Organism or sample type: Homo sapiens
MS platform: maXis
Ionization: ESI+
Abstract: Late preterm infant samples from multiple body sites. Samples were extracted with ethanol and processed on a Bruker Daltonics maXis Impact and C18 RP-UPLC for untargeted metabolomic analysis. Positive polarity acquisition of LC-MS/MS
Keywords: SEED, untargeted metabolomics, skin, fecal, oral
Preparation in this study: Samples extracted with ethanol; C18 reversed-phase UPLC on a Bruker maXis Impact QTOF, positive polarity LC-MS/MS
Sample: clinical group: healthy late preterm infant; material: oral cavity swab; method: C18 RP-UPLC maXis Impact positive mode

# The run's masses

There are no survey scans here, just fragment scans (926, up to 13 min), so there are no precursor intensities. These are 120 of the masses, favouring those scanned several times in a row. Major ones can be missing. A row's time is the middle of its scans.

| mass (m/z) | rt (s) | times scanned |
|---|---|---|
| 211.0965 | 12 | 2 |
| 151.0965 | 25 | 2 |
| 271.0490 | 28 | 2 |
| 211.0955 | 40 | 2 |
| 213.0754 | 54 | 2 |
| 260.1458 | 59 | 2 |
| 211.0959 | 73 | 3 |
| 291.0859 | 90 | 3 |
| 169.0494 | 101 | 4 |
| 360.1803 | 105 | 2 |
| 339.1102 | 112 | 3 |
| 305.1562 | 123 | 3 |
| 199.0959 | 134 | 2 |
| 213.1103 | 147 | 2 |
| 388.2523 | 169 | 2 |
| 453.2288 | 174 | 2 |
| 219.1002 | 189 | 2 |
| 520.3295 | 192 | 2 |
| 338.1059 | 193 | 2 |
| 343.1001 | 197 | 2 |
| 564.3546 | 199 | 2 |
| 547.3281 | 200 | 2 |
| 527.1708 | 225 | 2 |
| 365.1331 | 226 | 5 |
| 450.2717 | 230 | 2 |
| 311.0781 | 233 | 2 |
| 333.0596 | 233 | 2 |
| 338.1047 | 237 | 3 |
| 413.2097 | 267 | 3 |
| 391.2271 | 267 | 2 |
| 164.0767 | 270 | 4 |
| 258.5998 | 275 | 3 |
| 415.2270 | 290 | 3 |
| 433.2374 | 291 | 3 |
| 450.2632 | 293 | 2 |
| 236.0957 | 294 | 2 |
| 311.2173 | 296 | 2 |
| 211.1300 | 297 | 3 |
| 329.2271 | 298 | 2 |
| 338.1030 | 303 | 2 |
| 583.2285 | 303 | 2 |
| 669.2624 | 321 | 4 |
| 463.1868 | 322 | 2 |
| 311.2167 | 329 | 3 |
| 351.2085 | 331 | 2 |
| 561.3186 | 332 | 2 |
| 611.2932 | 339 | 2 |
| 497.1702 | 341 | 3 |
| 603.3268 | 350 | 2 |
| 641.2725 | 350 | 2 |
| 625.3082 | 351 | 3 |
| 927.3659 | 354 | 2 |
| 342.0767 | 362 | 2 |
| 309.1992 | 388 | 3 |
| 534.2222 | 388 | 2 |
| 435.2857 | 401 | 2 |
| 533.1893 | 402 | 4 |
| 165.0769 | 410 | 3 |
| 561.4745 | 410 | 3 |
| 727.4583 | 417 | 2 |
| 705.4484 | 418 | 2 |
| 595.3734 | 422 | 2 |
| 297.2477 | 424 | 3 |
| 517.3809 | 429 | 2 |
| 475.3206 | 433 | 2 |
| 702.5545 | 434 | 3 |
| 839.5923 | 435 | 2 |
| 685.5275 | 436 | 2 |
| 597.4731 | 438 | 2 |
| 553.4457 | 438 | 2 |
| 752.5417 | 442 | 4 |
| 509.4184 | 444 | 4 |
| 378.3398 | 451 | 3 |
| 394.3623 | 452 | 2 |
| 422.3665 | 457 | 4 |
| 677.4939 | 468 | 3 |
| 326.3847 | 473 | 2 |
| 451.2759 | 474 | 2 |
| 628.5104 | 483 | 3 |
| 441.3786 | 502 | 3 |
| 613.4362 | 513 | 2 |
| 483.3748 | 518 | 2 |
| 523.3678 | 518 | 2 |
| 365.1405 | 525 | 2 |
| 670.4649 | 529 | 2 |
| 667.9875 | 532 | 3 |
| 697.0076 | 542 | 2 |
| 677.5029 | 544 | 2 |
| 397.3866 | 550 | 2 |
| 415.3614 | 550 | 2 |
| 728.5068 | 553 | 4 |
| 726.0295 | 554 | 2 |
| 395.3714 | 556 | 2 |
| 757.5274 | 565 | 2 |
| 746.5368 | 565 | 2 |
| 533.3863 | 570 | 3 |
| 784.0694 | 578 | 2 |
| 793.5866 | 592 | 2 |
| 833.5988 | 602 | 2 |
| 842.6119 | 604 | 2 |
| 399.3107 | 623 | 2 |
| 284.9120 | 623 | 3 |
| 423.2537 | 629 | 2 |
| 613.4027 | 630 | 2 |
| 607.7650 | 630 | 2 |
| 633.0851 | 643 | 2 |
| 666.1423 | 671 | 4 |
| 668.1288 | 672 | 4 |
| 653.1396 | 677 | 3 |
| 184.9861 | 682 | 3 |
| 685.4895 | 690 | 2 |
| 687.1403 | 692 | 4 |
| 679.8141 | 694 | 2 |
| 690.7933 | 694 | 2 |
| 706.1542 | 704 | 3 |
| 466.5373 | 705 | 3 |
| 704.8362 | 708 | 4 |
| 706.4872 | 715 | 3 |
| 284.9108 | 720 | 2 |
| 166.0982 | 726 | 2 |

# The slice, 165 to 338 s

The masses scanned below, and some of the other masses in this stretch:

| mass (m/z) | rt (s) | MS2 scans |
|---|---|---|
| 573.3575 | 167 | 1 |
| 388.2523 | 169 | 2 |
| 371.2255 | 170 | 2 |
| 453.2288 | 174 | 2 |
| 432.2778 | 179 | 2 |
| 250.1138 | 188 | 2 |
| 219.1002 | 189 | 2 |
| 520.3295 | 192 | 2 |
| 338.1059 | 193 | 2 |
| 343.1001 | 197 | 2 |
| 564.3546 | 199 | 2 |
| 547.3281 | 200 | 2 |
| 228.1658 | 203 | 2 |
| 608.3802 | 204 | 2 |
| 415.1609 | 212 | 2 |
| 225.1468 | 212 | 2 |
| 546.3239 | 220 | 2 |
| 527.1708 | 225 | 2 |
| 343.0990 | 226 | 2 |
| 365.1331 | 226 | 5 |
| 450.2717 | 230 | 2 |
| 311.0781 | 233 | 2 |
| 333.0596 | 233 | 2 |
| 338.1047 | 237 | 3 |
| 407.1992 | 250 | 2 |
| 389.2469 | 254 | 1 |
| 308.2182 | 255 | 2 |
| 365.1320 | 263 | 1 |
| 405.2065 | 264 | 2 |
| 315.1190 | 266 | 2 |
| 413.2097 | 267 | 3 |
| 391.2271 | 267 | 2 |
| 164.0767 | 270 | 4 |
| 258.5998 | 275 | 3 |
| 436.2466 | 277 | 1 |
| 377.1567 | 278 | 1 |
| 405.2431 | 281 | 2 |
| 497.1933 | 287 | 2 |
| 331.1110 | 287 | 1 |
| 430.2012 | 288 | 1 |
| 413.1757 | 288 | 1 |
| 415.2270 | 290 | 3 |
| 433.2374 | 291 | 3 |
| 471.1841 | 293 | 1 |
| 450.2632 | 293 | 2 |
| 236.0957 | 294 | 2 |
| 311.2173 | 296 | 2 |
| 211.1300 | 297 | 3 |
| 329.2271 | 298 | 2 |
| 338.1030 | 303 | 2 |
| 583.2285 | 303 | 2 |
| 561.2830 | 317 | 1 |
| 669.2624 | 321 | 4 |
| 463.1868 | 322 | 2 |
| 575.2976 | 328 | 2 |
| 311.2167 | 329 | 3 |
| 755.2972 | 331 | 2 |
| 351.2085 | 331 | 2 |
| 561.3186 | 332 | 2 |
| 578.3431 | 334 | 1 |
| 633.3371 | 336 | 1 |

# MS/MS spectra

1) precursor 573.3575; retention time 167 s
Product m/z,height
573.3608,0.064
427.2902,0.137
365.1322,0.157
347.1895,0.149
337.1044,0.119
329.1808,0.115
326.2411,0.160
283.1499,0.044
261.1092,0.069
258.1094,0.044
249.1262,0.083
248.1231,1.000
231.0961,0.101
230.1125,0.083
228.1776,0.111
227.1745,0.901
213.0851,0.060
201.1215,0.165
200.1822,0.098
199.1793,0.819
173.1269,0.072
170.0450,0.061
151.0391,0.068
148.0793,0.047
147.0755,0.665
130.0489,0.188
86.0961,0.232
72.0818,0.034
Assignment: Tentatively CCC(C)C(NC(=O)C(N)CC(C)C)C(=O)NC(C(=O)NC(C(=O)NC(CCC(N)=O)C(=O)O)C(C)O)C(C)C or a related isomer (C26H48N6O8, [M+H]+). Confidence 0.52.
Fragment ions:
- 86.0961 C5H12N+
- 130.0489 C5H8NO3+
- 147.0755 C5H11N2O3+
- 151.0391 C8H7O3+
- 173.1269 C8H17N2O2+
- 199.1793 C11H23N2O+
- 201.1215 C9H17N2O3+
- 227.1745 C12H23N2O2+
- 230.1125 C9H16N3O4+
- 248.1231 C9H18N3O5+
- 573.3608 C26H49N6O8+ (precursor)
Possible structures for C26H48N6O8 [M+H]+ (probability):
- CCC(C)C(NC(=O)C(N)CC(C)C)C(=O)NC(C(=O)NC(C(=O)NC(CCC(N)=O)C(=O)O)C(C)O)C(C)C 0.25
- something else 0.75

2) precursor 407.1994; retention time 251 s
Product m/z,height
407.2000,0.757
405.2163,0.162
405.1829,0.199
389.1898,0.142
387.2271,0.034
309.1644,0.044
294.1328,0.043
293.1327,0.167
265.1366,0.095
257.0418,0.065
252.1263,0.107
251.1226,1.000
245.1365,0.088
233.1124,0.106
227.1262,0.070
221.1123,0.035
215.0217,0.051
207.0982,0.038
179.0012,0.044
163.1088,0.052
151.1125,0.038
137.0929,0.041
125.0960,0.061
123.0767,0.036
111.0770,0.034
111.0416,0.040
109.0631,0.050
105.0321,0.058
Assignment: Best ion formula, uncertain: C20H32NaO7+. Confidence 0.56.
Fragment ions:
- 125.0960 C8H13O+
- 137.0929 C7H14NaO+
- 163.1088 C9H16NaO+
- 233.1124 C12H18NaO3+
- 251.1226 C12H20NaO4+
- 293.1327 C14H22NaO5+
- 309.1644 C15H26NaO5+
- 389.1898 C20H30NaO6+
- 407.2000 C20H32NaO7+ (precursor)

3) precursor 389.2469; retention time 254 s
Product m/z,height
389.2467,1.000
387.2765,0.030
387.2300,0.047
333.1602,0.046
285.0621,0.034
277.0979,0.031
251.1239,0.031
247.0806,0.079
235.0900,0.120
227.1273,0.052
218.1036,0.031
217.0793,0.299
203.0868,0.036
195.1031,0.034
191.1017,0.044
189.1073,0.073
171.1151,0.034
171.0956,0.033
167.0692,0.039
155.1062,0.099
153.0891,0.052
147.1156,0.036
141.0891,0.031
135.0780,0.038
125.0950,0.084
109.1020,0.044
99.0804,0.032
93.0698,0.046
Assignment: Low-mass fragments fit 109.1020 C8H13+. No confident formula. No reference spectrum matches.

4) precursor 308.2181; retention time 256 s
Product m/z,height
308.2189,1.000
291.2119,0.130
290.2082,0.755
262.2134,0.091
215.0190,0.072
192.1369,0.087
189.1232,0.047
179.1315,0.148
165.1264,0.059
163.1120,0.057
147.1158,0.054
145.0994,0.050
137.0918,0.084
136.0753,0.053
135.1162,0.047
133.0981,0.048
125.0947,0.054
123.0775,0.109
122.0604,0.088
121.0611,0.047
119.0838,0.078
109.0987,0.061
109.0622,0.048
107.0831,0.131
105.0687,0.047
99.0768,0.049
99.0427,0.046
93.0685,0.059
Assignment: Losses from the precursor: H2O to 290.2082, CH2O2 to 262.2134. No confident formula. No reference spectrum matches.

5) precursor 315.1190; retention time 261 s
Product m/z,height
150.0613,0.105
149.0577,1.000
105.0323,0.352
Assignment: Tentative formulas, best first: C13H19N2O7+, score 0.27. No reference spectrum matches.

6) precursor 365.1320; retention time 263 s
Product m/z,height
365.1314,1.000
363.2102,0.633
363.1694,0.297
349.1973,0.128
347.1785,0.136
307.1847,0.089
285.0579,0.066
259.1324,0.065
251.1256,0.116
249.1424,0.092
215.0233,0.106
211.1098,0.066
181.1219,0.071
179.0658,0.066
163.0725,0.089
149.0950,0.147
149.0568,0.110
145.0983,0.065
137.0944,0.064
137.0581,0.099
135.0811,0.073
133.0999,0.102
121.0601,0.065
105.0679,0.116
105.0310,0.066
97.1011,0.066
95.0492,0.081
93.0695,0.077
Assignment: Best ion formula, uncertain: C20H22NaO5+. This scan alone may not settle the call.

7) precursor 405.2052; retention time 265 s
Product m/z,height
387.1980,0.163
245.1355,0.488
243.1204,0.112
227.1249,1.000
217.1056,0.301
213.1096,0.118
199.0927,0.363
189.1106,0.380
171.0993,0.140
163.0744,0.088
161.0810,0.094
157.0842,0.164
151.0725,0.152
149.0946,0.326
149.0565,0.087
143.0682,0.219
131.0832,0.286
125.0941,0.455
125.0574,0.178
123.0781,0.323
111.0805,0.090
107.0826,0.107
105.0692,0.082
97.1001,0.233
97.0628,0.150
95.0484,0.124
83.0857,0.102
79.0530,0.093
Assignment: Low-mass fragments fit 97.1001 C7H13+, 83.0857 C6H11+. Tentative formulas, best first: C18H33N2O6S+, score 0.18. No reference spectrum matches.

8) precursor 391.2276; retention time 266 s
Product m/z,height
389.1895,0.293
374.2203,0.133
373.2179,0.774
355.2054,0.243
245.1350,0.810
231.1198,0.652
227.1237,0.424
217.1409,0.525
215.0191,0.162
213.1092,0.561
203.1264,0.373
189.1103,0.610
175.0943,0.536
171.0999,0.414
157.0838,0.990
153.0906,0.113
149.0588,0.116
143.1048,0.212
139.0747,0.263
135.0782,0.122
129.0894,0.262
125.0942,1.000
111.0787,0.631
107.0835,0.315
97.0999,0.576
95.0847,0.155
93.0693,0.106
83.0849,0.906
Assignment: Best ion formula, uncertain: C19H35O8+.
Fragment ions:
- 83.0849 C6H11+
- 93.0693 C7H9+
- 95.0847 C7H11+
- 97.0999 C7H13+
- 107.0835 C8H11+
- 111.0787 C7H11O+
- 125.0942 C8H13O+
- 129.0894 C7H13O2+
- 135.0782 C9H11O+
- 139.0747 C8H11O2+
- 143.1048 C8H15O2+
- 149.0588 C9H9O2+
- 153.0906 C9H13O2+
- 157.0838 C8H13O3+
- 171.0999 C9H15O3+
- 175.0943 C8H15O4+
- 189.1103 C9H17O4+
- 203.1264 C10H19O4+
- 213.1092 C11H17O4+
- 217.1409 C11H21O4+
- 231.1198 C11H19O5+
- 245.1350 C12H21O5+
- 373.2179 C19H33O7+

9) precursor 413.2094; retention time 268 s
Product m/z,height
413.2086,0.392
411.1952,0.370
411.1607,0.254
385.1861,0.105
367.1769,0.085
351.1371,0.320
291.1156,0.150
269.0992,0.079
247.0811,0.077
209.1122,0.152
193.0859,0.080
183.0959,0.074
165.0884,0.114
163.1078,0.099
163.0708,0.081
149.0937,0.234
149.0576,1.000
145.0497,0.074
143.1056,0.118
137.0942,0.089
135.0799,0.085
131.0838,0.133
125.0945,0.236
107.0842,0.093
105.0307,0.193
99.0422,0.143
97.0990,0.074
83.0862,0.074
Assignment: Likely latrunculin B, CC1=CC(=O)OC2CC(CCC(C)C=CCC1)OC(O)(C1CSC(=O)N1)C2 (C20H29NO5S, [M+NH4]+). This scan alone may not settle the call. Confidence 0.73.
Fragment ions:
- 83.0862 C6H11+
- 97.0990 C7H13+
- 99.0422 C5H7O2+
- 105.0307 C2H5N2O3+
- 107.0842 C8H11+
- 125.0945 C8H13O+
- 131.0838 C10H11+
- 135.0799 C9H11O+
- 137.0942 C9H13O+
- 143.1056 C8H15O2+
- 145.0497 C6H9O4+
- 149.0576 C9H9O2+
- 163.0708 C5H11N2O4+
- 163.1078 C6H15N2O3+
- 193.0859 C11H13O3+
- 269.0992 C17H17OS+
- 351.1371 C17H23N2O4S+
- 413.2086 C20H33N2O5S+ (precursor)
Possible structures for C20H29NO5S [M+NH4]+ (probability):
- latrunculin B, CC1=CC(=O)OC2CC(CCC(C)C=CCC1)OC(O)(C1CSC(=O)N1)C2 0.73
- something else 0.27

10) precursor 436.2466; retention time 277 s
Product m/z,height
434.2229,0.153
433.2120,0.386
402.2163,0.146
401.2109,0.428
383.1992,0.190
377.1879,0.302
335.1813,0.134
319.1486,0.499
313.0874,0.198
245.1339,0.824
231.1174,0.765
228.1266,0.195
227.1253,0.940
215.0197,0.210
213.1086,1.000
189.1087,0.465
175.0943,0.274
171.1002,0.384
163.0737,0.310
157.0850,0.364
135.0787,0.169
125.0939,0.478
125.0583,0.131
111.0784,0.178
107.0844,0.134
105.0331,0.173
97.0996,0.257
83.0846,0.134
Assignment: Best ion formula, uncertain: C24H38NO4S+. This scan alone may not settle the call. Confidence 0.72.
Fragment ions:
- 83.0846 C6H11+
- 97.0996 C7H13+
- 105.0331 C7H5O+
- 107.0844 C8H11+
- 111.0784 C7H11O+
- 125.0583 C7H9O2+
- 125.0939 C8H13O+
- 135.0787 C9H11O+
- 157.0850 C8H13O3+
- 163.0737 C10H11O2+
- 171.1002 C9H15O3+
- 175.0943 C8H15O4+
- 227.1253 C12H19O4+
- 245.1339 C16H21S+
- 319.1486 C22H23S+
- 335.1813 C23H27S+
- 383.1992 C24H31O2S+
- 401.2109 C24H33O3S+

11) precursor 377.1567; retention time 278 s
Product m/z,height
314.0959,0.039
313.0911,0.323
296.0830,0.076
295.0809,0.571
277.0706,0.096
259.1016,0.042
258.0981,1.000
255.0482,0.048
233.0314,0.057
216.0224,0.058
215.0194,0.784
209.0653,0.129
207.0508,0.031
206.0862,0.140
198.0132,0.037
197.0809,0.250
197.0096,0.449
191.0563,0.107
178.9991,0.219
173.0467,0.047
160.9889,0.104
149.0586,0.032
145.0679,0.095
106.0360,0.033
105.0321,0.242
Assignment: Tentative formulas, best first: C16H29N2O4S2+, score 0.10. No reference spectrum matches.

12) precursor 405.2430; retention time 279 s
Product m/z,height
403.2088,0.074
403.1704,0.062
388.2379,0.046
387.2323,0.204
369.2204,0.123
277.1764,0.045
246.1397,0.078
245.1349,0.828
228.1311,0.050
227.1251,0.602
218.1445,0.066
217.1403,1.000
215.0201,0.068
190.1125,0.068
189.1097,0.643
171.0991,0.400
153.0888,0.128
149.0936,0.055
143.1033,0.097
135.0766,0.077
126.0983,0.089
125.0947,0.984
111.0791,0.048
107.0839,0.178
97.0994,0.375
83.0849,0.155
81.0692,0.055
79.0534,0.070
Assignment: Losses from the precursor: H2O to 387.2323, 2 H2O to 369.2204. Low-mass fragments fit 97.0994 C7H13+, 83.0849 C6H11+. Tentative formulas, best first: C19H37N2O5S+, score 0.46. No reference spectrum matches.

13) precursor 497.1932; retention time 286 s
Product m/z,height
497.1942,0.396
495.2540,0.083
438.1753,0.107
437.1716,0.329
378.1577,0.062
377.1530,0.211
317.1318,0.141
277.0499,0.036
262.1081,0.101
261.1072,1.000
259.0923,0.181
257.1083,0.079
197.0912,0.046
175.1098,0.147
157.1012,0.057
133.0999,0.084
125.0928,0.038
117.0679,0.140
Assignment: Losses from the precursor: C2H4O2 to 437.1716, C6H12O6 to 317.1318. No confident formula. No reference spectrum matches.

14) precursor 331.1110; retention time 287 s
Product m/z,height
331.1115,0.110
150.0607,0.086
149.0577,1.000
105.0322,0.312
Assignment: C16H20NaO6+; most likely C16H20O6 as [M+Na]+. No structure assigned. Confidence 0.83.
Possible structures for C16H20O6 [M+Na]+ (probability):
- 2-[2-(2-prop-2-enoyloxyethoxy)ethoxy]ethyl benzoate, C=CC(=O)OCCOCCOCCOC(=O)c1ccccc1 0.09
- CCOC(=O)CC1(C2(c3ccccc3)OCCO2)OCCO1 0.08
- something else 0.83

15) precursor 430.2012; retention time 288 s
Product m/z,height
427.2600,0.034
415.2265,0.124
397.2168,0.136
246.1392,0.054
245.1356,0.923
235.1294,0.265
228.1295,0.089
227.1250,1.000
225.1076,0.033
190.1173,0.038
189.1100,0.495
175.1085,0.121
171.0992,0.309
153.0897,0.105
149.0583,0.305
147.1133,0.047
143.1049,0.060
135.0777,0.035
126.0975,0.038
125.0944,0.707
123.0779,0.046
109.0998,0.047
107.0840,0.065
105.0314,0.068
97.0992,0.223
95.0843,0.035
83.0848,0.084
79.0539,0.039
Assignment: Low-mass fragments fit 97.0992 C7H13+, 83.0848 C6H11+. No confident formula. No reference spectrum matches.

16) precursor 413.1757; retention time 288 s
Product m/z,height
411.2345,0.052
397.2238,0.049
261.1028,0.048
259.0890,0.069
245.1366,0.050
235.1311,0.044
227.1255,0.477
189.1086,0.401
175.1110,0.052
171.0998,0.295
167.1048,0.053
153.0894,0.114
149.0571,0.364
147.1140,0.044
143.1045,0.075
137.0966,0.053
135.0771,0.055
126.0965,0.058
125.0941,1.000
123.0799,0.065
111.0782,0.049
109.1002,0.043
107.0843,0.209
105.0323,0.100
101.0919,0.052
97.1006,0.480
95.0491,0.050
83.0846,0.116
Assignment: Low-mass fragments fit 97.1006 C7H13+, 83.0846 C6H11+. No confident formula. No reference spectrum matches.

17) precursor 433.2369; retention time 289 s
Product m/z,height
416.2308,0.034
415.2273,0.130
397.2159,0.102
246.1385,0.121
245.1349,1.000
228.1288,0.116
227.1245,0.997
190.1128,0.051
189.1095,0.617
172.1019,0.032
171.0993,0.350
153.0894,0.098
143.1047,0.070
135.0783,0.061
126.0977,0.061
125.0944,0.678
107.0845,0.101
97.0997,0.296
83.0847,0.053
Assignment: Best ion formula, uncertain: C23H33N2O6+. The call may need more than this one scan. Confidence 0.57.
Fragment ions:
- 83.0847 C6H11+
- 97.0997 C7H13+
- 107.0845 C8H11+
- 125.0944 C8H13O+
- 135.0783 C9H11O+
- 143.1047 C8H15O2+
- 153.0894 C9H13O2+
- 171.0993 C9H15O3+
- 189.1095 C9H17O4+
- 245.1349 C12H21O5+
Possible structures for C23H32N2O6 [M+H]+ (probability):
- CCC1CN2CCC3(O)c4c(cccc4OC)NC3(O)C2CC1C(=COC)C(=O)OC 0.10
- something else 0.90

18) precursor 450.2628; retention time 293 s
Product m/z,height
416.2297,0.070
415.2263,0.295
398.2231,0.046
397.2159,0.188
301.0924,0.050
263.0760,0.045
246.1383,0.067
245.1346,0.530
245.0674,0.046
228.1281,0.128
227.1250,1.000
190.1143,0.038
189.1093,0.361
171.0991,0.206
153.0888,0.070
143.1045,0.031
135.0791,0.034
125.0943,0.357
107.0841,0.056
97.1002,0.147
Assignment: Losses from the precursor: H2O + NH3 to 415.2263. Low-mass fragments fit 97.1002 C7H13+. Tentative formulas, best first: C21H41NO7P+, score 0.36. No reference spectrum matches.

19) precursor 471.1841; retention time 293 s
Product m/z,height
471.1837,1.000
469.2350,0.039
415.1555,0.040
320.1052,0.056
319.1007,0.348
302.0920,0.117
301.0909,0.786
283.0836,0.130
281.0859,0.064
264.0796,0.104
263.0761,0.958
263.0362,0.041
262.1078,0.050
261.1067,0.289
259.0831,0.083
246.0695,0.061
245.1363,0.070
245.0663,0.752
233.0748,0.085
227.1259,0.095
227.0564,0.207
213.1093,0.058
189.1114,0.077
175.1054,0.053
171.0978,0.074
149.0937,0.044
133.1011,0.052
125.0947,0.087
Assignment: No confident formula. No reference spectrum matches.

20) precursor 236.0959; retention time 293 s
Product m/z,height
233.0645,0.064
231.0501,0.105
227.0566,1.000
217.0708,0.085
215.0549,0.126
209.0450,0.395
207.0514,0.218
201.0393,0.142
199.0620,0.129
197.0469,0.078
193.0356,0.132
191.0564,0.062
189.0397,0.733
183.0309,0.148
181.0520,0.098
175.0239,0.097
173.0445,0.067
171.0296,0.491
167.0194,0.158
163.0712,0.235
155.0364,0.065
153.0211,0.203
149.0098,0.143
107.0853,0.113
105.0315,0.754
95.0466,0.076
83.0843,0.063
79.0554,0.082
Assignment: Reads as calcium adduct ion (CaC11H18NO2+). Confidence 0.69.

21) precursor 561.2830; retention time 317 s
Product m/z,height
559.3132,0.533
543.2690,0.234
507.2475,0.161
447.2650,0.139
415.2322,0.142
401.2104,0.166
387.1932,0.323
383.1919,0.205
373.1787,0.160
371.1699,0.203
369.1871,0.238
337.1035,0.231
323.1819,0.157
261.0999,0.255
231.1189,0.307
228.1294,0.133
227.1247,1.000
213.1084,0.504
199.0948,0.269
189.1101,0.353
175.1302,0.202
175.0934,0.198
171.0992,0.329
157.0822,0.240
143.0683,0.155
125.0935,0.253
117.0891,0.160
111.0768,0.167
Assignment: Losses from the precursor: H2O to 543.2690, 3 H2O to 507.2475. No confident formula. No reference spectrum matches.

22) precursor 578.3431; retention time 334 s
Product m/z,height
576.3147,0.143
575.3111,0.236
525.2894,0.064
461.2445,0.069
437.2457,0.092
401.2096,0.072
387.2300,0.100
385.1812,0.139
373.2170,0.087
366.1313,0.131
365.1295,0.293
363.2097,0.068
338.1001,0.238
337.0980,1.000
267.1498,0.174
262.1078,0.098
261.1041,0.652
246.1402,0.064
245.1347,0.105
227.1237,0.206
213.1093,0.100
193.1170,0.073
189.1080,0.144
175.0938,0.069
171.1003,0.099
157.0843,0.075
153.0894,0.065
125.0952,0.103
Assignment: Best ion formula, uncertain: C33H49NNaO6+. This ion alone may not settle the call. Much of the strong signal is not assigned to this ion.

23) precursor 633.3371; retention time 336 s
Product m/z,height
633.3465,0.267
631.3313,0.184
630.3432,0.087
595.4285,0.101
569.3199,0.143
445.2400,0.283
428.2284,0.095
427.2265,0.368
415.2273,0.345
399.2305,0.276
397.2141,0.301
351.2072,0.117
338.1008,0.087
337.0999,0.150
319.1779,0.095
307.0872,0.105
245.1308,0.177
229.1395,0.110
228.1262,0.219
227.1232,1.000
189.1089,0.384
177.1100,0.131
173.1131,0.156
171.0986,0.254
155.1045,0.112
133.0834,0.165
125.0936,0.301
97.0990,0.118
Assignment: Losses from the precursor: CH2O2 + H2O to 569.3199. Low-mass fragments fit 97.0990 C7H13+. No confident formula. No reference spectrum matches.

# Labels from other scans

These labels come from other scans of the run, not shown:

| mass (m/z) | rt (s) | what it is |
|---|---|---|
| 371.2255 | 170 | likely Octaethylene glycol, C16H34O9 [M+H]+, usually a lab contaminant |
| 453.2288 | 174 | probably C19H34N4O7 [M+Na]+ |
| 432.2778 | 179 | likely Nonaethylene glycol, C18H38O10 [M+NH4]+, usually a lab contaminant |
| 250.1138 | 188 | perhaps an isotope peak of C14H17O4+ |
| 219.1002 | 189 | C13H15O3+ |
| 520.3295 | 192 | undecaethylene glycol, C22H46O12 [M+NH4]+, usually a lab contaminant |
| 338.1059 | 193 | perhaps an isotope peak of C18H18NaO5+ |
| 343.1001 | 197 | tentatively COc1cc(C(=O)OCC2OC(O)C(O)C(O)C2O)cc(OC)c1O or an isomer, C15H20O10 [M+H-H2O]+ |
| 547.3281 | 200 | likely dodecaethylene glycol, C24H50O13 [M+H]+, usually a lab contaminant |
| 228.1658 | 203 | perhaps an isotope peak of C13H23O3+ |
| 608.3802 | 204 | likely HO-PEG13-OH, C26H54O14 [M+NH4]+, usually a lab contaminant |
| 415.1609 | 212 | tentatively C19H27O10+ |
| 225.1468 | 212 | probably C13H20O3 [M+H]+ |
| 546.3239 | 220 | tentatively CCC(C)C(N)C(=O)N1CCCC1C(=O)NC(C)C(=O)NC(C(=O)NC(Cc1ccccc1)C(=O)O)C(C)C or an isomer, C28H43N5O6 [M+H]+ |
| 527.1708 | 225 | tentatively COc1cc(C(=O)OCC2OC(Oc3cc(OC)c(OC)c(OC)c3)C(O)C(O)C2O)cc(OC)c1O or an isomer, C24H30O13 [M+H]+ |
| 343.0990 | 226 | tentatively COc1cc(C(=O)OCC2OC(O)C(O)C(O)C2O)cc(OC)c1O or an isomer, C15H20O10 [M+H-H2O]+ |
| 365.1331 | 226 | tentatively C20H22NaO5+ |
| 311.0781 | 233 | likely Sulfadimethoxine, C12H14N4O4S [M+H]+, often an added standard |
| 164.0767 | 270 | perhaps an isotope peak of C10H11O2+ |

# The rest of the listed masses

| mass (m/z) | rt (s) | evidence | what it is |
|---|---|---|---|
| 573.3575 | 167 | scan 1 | tentatively CCC(C)C(NC(=O)C(N)CC(C)C)C(=O)NC(C(=O)NC(C(=O)NC(CCC(N)=O)C(=O)O)C(C)O)C(C)C or an isomer, C26H48N6O8 [M+H]+ |
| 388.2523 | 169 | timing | probably [M+NH4]+ of the molecule that gives 371.2255 (likely Octaethylene glycol), usually a lab contaminant |
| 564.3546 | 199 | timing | probably [M+NH4]+ of the molecule that gives 547.3281 (likely dodecaethylene glycol), usually a lab contaminant |
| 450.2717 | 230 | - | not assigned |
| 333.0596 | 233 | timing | probably [M+Na]+ of the molecule that gives 311.0781 (likely Sulfadimethoxine), often an added standard |
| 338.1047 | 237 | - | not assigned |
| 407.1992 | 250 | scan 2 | tentatively C20H32NaO7+ |
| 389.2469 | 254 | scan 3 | not assigned |
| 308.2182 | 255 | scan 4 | not assigned |
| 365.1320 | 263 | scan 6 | tentatively C20H22NaO5+ |
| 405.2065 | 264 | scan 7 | not assigned |
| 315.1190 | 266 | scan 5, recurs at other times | not assigned (perhaps background, or a peak's tail) |
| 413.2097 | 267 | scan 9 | likely latrunculin B, C20H29NO5S [M+NH4]+ |
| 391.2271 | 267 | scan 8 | tentatively C19H35O8+ |
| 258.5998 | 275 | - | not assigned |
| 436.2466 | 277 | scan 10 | tentatively C24H38NO4S+ |
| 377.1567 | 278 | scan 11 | not assigned |
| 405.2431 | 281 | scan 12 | not assigned |
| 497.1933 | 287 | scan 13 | not assigned |
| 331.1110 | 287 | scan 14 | probably C16H20O6 [M+Na]+ |
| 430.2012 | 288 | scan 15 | not assigned |
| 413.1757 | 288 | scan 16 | not assigned |
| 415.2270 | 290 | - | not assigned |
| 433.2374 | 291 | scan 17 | tentatively C23H33N2O6+ |
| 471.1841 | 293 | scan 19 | not assigned |
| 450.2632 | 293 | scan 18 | not assigned |
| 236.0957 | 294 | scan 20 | probably a calcium adduct ion |
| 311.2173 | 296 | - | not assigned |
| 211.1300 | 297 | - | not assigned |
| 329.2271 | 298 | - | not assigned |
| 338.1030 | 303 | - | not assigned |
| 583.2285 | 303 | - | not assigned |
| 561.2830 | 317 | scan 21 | not assigned |
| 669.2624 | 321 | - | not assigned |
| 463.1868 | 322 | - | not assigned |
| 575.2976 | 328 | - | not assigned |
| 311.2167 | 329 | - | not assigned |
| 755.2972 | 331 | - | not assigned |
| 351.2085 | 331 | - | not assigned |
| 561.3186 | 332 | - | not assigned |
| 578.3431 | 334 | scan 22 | tentatively C33H49NNaO6+ (the spectrum may be mixed) |
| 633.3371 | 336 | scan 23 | not assigned |

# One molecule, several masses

- At 170 s, 2 masses probably come from one molecule, likely Octaethylene glycol (C16H34O9), usually a lab contaminant: 371.2255 [M+H]+ and 388.2523 [M+NH4]+.
- At 200 s, 2 masses probably come from one molecule, likely dodecaethylene glycol (C24H50O13), usually a lab contaminant: 547.3281 [M+H]+ and 564.3546 [M+NH4]+.
- At 233 s, 2 masses probably come from one molecule, likely Sulfadimethoxine (C12H14N4O4S), often an added standard: 311.0781 [M+H]+ and 333.0596 [M+Na]+.